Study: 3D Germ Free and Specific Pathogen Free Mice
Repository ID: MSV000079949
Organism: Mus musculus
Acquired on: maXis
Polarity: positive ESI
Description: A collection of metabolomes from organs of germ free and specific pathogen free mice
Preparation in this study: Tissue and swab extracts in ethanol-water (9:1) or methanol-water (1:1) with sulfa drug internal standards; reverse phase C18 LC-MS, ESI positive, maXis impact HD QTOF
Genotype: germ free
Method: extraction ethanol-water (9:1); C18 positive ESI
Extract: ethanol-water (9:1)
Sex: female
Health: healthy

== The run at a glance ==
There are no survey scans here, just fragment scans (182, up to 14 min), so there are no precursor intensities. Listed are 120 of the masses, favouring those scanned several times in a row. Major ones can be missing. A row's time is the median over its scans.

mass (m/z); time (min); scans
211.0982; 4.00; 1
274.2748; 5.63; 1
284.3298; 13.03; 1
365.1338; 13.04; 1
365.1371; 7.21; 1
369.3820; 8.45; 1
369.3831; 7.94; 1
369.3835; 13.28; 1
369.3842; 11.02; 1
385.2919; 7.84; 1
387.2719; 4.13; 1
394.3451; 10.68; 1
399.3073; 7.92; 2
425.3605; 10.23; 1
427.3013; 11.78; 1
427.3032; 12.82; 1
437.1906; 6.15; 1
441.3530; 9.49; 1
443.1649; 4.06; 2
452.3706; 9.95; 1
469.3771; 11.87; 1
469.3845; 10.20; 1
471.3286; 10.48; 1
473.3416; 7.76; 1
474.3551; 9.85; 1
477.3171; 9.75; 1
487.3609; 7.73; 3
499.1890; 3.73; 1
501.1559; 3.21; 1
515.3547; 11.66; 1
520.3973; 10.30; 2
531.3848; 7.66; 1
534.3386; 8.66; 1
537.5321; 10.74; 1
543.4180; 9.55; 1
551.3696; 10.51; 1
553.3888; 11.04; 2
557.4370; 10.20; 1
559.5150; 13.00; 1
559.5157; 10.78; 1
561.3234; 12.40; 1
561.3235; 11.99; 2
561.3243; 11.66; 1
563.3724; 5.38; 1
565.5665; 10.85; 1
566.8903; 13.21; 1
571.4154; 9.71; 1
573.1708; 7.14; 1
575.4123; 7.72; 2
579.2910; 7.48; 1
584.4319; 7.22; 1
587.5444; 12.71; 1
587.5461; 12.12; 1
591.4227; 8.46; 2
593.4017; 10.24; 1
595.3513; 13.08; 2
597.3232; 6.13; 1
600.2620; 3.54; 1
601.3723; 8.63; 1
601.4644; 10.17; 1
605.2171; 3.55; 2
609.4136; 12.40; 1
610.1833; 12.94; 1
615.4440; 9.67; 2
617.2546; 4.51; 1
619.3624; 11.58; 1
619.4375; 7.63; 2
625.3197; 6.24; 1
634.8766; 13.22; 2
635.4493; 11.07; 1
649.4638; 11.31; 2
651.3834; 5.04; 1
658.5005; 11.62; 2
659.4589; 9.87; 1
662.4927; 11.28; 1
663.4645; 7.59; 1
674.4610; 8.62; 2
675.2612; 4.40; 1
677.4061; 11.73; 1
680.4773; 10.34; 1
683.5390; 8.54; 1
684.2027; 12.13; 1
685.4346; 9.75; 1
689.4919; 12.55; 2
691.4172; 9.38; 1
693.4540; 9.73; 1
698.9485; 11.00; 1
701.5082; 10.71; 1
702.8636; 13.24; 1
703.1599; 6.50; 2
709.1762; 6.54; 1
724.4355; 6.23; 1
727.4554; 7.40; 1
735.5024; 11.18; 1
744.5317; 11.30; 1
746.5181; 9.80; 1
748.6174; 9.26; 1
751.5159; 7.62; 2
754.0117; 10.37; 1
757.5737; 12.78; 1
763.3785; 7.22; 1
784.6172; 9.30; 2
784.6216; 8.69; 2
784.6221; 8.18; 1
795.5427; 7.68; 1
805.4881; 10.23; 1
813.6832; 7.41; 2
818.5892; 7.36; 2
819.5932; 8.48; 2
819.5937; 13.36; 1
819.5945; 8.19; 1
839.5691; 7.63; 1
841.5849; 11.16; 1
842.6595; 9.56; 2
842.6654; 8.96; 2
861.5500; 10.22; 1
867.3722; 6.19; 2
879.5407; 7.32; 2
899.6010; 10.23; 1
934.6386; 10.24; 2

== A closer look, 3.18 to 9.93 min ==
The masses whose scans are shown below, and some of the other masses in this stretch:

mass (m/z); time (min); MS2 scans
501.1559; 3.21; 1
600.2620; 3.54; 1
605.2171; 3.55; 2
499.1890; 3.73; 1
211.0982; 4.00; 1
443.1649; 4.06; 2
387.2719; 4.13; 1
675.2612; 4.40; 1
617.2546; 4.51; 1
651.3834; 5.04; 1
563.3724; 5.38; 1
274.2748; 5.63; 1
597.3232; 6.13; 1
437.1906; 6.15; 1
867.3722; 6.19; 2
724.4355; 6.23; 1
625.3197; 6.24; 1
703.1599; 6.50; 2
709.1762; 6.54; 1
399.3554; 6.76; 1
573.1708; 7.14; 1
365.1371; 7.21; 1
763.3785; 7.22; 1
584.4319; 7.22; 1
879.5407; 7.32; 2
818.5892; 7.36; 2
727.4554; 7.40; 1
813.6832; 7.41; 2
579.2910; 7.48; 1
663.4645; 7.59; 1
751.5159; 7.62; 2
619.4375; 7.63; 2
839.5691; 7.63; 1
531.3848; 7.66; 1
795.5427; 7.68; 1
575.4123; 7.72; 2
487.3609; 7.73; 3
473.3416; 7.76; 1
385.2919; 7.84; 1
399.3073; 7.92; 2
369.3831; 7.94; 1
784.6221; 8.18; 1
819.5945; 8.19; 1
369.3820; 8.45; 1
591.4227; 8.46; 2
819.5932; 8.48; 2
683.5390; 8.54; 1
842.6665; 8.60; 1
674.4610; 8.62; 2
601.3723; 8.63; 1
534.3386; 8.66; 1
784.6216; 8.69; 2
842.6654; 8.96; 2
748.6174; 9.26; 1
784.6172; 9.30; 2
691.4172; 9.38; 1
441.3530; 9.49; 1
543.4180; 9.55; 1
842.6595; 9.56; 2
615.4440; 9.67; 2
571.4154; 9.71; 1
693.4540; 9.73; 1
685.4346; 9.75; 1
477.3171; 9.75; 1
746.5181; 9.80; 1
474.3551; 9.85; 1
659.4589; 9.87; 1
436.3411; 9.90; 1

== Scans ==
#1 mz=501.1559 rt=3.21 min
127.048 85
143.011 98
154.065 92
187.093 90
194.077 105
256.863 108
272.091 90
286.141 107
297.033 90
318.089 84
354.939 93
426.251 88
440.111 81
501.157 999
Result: Ion formula probably C20H30NaO13+. This ion alone may not settle the call.

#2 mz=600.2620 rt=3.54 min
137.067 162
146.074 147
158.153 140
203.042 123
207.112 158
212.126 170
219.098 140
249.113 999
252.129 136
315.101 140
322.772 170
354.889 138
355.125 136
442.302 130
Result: Composition C28H42NO13+; not identified further. A better scan would help confirm this.

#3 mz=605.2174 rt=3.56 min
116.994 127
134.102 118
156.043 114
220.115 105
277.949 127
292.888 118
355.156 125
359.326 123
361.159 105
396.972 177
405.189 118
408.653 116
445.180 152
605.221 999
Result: Ion formula probably C28H38NaO13+. This ion alone may not settle the call.

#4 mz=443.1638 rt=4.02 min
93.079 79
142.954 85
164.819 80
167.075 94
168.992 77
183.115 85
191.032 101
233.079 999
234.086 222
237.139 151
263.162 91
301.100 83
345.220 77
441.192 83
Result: Ion formula probably C22H28NaO8+. A better scan would help confirm this.
Peaks:
  191.032 C8H8NaO4+
  233.079 C11H14NaO4+
  234.086 C11H15NaO4+•
  263.162 C14H24NaO3+

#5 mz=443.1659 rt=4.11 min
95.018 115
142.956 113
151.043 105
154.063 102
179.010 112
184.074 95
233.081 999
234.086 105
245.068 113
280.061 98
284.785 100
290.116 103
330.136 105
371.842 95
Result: Ion formula probably C22H28NaO8+. A better scan would help confirm this.
Peaks:
  154.063 C8H10O3+•
  233.081 C13H13O4+
  290.116 C16H18O5+•

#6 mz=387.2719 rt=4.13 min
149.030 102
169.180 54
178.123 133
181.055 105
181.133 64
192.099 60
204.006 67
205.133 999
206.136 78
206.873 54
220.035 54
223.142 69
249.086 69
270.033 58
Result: Ion formula probably C20H36N4NaO2+. A better scan would help confirm this.
Peaks:
  178.123 C11H16NO+
  181.133 C10H17N2O+
  192.099 C9H15NNaO2+
  205.133 C12H17N2O+
  223.142 C10H20N2NaO2+

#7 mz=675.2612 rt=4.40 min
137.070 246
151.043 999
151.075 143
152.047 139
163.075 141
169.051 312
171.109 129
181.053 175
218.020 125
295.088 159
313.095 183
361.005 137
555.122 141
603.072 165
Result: Ion formula probably C34H43O14+. A better scan would help confirm this. Much of the strong signal is not assigned to this ion.

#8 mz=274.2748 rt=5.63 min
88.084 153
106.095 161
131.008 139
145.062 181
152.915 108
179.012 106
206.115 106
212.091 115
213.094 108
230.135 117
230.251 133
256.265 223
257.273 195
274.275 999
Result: Composition C16H36NO2+; not identified further. A better scan would help confirm this. Much of the strong signal is not assigned to this ion.

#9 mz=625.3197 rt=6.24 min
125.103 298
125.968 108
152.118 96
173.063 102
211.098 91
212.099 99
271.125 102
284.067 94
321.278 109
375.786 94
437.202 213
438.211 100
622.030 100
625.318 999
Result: Ion formula probably C30H50NaO12+. This ion alone may not settle the call.

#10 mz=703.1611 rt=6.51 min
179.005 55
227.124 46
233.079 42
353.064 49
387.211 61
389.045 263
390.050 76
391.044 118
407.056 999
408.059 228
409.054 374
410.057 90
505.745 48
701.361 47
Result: Formula candidates: C29H33F2N2O14S+, score 0.09.

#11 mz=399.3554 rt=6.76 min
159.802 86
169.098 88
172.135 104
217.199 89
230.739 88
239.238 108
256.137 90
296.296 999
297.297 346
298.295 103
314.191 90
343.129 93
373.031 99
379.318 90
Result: Likely formula C23H46N2O3 ([M+H]+, ion C23H47N2O3+). A better scan would help confirm this.
Peaks:
  169.098 C8H13N2O2+
  239.238 C16H31O+
  296.296 C19H38NO+
Ranked candidates for C23H46N2O3 [M+H]+:
  pendecamaine, CCCCCCCCCCCCCCCC(=O)NCCC[N+](C)(C)CC(=O)[O-] (0.41)
  not listed (0.59)

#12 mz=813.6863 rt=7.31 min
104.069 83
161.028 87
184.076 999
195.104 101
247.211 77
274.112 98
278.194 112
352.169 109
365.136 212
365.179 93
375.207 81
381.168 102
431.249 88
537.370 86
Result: Tentatively the lipid SM 42:2;O2 (C47H93N2O6P, [M+H]+). A better scan would help confirm this.
Peaks:
  184.076 C12H10NO+

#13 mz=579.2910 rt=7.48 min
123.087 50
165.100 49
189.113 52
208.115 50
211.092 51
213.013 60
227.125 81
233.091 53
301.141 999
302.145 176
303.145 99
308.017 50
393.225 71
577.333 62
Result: Ion formula probably C32H44NaO8+. A better scan would help confirm this.
Peaks:
  189.113 C9H17O4+
  227.125 C10H20NaO4+
  301.141 C16H22NaO4+

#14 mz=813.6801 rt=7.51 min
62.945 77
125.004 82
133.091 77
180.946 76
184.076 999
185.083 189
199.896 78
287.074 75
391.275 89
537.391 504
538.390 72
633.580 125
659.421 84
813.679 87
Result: Likely formula C47H93N2O6P ([M+H]+, ion C47H94N2O6P+).
Peaks:
  184.076 C12H10NO+
  813.679 C47H94N2O6P+ precursor

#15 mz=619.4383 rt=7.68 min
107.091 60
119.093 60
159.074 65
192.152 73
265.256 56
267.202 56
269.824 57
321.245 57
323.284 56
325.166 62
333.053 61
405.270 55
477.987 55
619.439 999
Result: Ion formula probably C31H64NaO10+. This ion alone may not settle the call.

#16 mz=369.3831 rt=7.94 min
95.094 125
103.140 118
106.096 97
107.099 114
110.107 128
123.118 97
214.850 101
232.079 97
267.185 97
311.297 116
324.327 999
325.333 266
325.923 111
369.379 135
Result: Likely formula C23H48N2O ([M+H]+, ion C23H49N2O+).
Peaks:
  123.118 C9H15+
  324.327 C21H42NO+
Ranked candidates for C23H48N2O [M+H]+:
  Stearamidopropyl dimethylamine, CCCCCCCCCCCCCCCCCC(=O)NCCCN(C)C (0.31)
  N-[3-(dimethylamino)propyl]-16-methylheptadecanamide, CC(C)CCCCCCCCCCCCCCC(=O)NCCCN(C)C (0.12)
  N-[1-(dimethylamino)propan-2-yl]octadecanamide, CCCCCCCCCCCCCCCCCC(=O)NC(C)CN(C)C (0.04)
  not listed (0.53)

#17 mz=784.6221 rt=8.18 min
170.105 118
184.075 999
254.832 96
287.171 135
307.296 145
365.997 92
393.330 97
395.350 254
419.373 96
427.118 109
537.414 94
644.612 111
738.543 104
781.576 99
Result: Ion formula probably C45H87NO7P+.
Peaks:
  184.075 C12H10NO+
  395.350 C25H47O3+
  644.612 C39H83NO3P+

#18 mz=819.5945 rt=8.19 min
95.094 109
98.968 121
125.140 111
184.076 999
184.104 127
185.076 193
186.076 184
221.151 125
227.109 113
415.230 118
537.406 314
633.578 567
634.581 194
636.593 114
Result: Ion formula probably C44H85NO10P+. The selected precursor is its M+1 isotope peak.

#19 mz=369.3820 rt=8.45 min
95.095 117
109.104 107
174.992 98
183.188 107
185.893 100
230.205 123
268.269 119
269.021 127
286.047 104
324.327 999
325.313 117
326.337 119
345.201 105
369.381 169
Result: Ion formula probably C23H49N2O+. A better scan would help confirm this.

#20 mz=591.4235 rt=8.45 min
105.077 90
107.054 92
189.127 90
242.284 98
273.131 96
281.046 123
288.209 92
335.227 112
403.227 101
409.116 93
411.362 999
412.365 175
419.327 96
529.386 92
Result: Composition C35H59O7+; not identified further. A better scan would help confirm this.
Peaks:
  189.127 C13H17O+
  411.362 C29H47O+
  529.386 C33H53O5+

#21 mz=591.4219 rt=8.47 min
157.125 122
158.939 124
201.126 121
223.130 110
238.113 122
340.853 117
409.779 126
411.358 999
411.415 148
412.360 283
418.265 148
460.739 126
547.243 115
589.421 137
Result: Ion formula probably C35H59O7+. A better scan would help confirm this. Much of the strong signal is not assigned to this ion.

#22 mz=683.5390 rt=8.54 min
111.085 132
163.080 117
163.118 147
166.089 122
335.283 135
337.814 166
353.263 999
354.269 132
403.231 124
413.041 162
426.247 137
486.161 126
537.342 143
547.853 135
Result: Ion formula probably C38H76NaO8+. A better scan would help confirm this. Much of the strong signal is not assigned to this ion.

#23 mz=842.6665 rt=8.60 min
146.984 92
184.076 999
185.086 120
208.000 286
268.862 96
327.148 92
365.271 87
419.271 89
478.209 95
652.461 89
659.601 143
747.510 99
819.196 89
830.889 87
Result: Tentatively the lipid PC 40:2 (C48H92NO8P, [M+H]+). A better scan would help confirm this.
Peaks:
  146.984 C4H4O4P+
  184.076 C12H10NO+
  208.000 C5H7NO6P+

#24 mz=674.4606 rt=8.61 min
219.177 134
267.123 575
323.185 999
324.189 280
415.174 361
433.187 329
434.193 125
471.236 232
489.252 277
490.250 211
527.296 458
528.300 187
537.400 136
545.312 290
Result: Tentatively CC(C)(C)c1cc(CCC(=O)OCC(CO)(CO)COC(=O)CCc2cc(C(C)(C)C)c(O)c(C(C)(C)C)c2)cc(C(C)(C)C)c1O (C39H60O8, [M+NH4]+). Class: Benzene and substituted derivatives. A better scan would help confirm this.
Peaks:
  267.123 C14H19O5+
  323.185 C18H27O5+
  433.187 C23H29O8+
  537.400 C31H55NO6+•
  545.312 C31H45O8+
Ranked candidates for C39H60O8 [M+NH4]+:
  CC(C)(C)c1cc(CCC(=O)OCC(CO)(CO)COC(=O)CCc2cc(C(C)(C)C)c(O)c(C(C)(C)C)c2)cc(C(C)(C)C)c1O (0.68)
  not listed (0.32)

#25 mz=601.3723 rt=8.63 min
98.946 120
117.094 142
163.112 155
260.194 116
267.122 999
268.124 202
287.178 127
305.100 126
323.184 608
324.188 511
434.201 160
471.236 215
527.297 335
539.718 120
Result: Likely formula C35H52O8 ([M+H]+, ion C35H53O8+). Class: Benzene and substituted derivatives. A better scan would help confirm this.
Peaks:
  163.112 C11H15O+
  267.122 C14H19O5+
  287.178 C22H23+
  305.100 C16H17O6+
  323.184 C18H27O5+
  324.188 C25H24+•
  471.236 C27H35O7+
  527.297 C31H43O7+

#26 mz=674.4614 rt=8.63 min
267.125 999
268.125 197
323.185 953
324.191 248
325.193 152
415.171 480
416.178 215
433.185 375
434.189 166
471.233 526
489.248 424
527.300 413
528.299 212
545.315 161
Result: Composition C39H64NO8+; not identified further. Class: Benzene and substituted derivatives. A better scan would help confirm this.
Peaks:
  267.125 C17H17NO2+•
  268.125 C21H16+•
  323.185 C18H27O5+
  324.191 C18H28O5+•
  433.185 C23H29O8+
  489.248 C27H37O8+

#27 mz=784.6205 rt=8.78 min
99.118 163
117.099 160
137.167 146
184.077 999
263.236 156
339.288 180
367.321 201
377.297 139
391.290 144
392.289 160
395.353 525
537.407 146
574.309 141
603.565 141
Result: Tentatively the lipid PC 37:1 (C45H88NO8P, [M+H-H2O]+).

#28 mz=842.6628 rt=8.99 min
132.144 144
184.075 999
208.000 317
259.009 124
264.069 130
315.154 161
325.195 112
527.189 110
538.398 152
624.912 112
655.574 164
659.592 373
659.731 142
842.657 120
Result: Likely formula C48H92NO8P ([M+H]+, ion C48H93NO8P+). Class: Glycerophospholipids.
Peaks:
  184.075 C12H10NO+
  208.000 C5H7NO6P+
  842.657 C48H93NO8P+ precursor

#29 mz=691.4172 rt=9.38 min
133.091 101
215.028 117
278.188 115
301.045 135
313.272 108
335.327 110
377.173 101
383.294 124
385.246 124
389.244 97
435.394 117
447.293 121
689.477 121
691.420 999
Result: Composition C40H60NaO8+; not identified further. This ion alone may not settle the call.

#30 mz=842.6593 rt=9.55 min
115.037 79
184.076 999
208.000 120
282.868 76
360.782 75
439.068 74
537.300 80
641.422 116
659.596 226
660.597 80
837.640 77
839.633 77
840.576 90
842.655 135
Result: Likely formula C48H92NO8P ([M+H]+, ion C48H93NO8P+). Class: Glycerophospholipids.
Peaks:
  184.076 C12H10NO+
  208.000 C5H7NO6P+
  659.596 C43H79O4+
  842.655 C48H93NO8P+ precursor

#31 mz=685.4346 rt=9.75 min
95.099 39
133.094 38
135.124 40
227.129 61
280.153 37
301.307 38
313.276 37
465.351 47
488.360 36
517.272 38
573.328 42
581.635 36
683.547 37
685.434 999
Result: Composition C42H63NaO4P+; not identified further. This ion alone may not settle the call.

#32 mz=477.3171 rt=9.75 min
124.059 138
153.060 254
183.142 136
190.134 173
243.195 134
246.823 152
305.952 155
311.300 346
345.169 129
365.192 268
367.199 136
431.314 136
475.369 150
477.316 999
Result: Losses from the precursor: CH2O2 to 431.314.

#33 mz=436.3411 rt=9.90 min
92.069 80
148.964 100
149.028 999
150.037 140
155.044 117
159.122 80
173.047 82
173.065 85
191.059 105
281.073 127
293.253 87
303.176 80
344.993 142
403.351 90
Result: Ion formula probably C26H46NO4+. Much of the strong signal is not assigned to this ion.

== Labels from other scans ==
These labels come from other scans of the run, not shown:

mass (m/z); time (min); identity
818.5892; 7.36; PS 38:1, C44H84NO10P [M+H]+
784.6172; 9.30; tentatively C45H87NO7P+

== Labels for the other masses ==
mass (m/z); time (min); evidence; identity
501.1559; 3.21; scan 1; tentatively C20H30NaO13+
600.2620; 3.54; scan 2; probably C28H42NO13+
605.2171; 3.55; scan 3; tentatively C28H38NaO13+
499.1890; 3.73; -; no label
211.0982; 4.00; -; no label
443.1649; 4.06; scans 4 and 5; tentatively C22H28NaO8+
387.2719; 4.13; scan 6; tentatively C20H36N4NaO2+
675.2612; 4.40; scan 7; tentatively C34H43O14+ (the spectrum may be mixed)
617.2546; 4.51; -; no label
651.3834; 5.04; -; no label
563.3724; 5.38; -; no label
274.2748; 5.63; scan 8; probably C16H36NO2+ (the spectrum may be mixed)
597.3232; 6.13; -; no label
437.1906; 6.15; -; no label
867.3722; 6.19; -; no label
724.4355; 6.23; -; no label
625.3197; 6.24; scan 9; tentatively C30H50NaO12+
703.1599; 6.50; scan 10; no label
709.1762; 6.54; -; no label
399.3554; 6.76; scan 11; probably C23H46N2O3 [M+H]+
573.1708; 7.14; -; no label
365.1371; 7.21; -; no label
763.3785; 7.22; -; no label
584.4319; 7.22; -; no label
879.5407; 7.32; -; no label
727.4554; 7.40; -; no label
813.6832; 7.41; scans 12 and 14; tentatively SM 42:2;O2, C47H93N2O6P [M+H]+
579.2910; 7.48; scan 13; tentatively C32H44NaO8+
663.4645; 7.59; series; likely a PEG-type polymer or detergent, one of a series 44.026 Da apart in neutral mass
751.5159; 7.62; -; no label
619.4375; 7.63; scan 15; tentatively C31H64NaO10+, in a PEG-type series, so probably a contaminant
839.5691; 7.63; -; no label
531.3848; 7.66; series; likely a PEG-type polymer or detergent, one of a series 44.026 Da apart in neutral mass
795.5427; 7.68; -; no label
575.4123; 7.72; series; likely a PEG-type polymer or detergent, one of a series 44.026 Da apart in neutral mass
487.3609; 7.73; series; likely a PEG-type polymer or detergent, one of a series 44.026 Da apart in neutral mass
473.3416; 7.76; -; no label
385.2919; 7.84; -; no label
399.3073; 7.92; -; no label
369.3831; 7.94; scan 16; probably C23H48N2O [M+H]+
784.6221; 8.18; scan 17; tentatively C45H87NO7P+
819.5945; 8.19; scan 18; perhaps an isotope peak of C44H85NO10P+
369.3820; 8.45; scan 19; tentatively C23H49N2O+
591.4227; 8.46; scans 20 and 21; probably C35H59O7+
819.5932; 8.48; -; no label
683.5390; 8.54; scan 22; tentatively C38H76NaO8+ (the spectrum may be mixed)
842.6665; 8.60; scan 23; tentatively PC 40:2, C48H92NO8P [M+H]+
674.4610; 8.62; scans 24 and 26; tentatively CC(C)(C)c1cc(CCC(=O)OCC(CO)(CO)COC(=O)CCc2cc(C(C)(C)C)c(O)c(C(C)(C)C)c2)cc(C(C)(C)C)c1O, C39H60O8 [M+NH4]+, usually a lab contaminant
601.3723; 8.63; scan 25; probably C35H52O8 [M+H]+
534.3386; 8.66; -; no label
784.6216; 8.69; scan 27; tentatively PC 37:1, C45H88NO8P [M+H-H2O]+
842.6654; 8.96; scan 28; probably C48H92NO8P [M+H]+
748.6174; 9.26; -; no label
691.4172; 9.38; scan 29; probably C40H60NaO8+
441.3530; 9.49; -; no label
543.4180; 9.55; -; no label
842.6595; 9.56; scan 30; probably C48H92NO8P [M+H]+
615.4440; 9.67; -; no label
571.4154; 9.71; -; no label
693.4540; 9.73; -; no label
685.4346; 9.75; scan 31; probably C42H63NaO4P+
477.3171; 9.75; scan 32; no label
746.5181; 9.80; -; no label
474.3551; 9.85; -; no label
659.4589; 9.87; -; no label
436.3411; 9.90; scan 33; tentatively C26H46NO4+ (the spectrum may be mixed)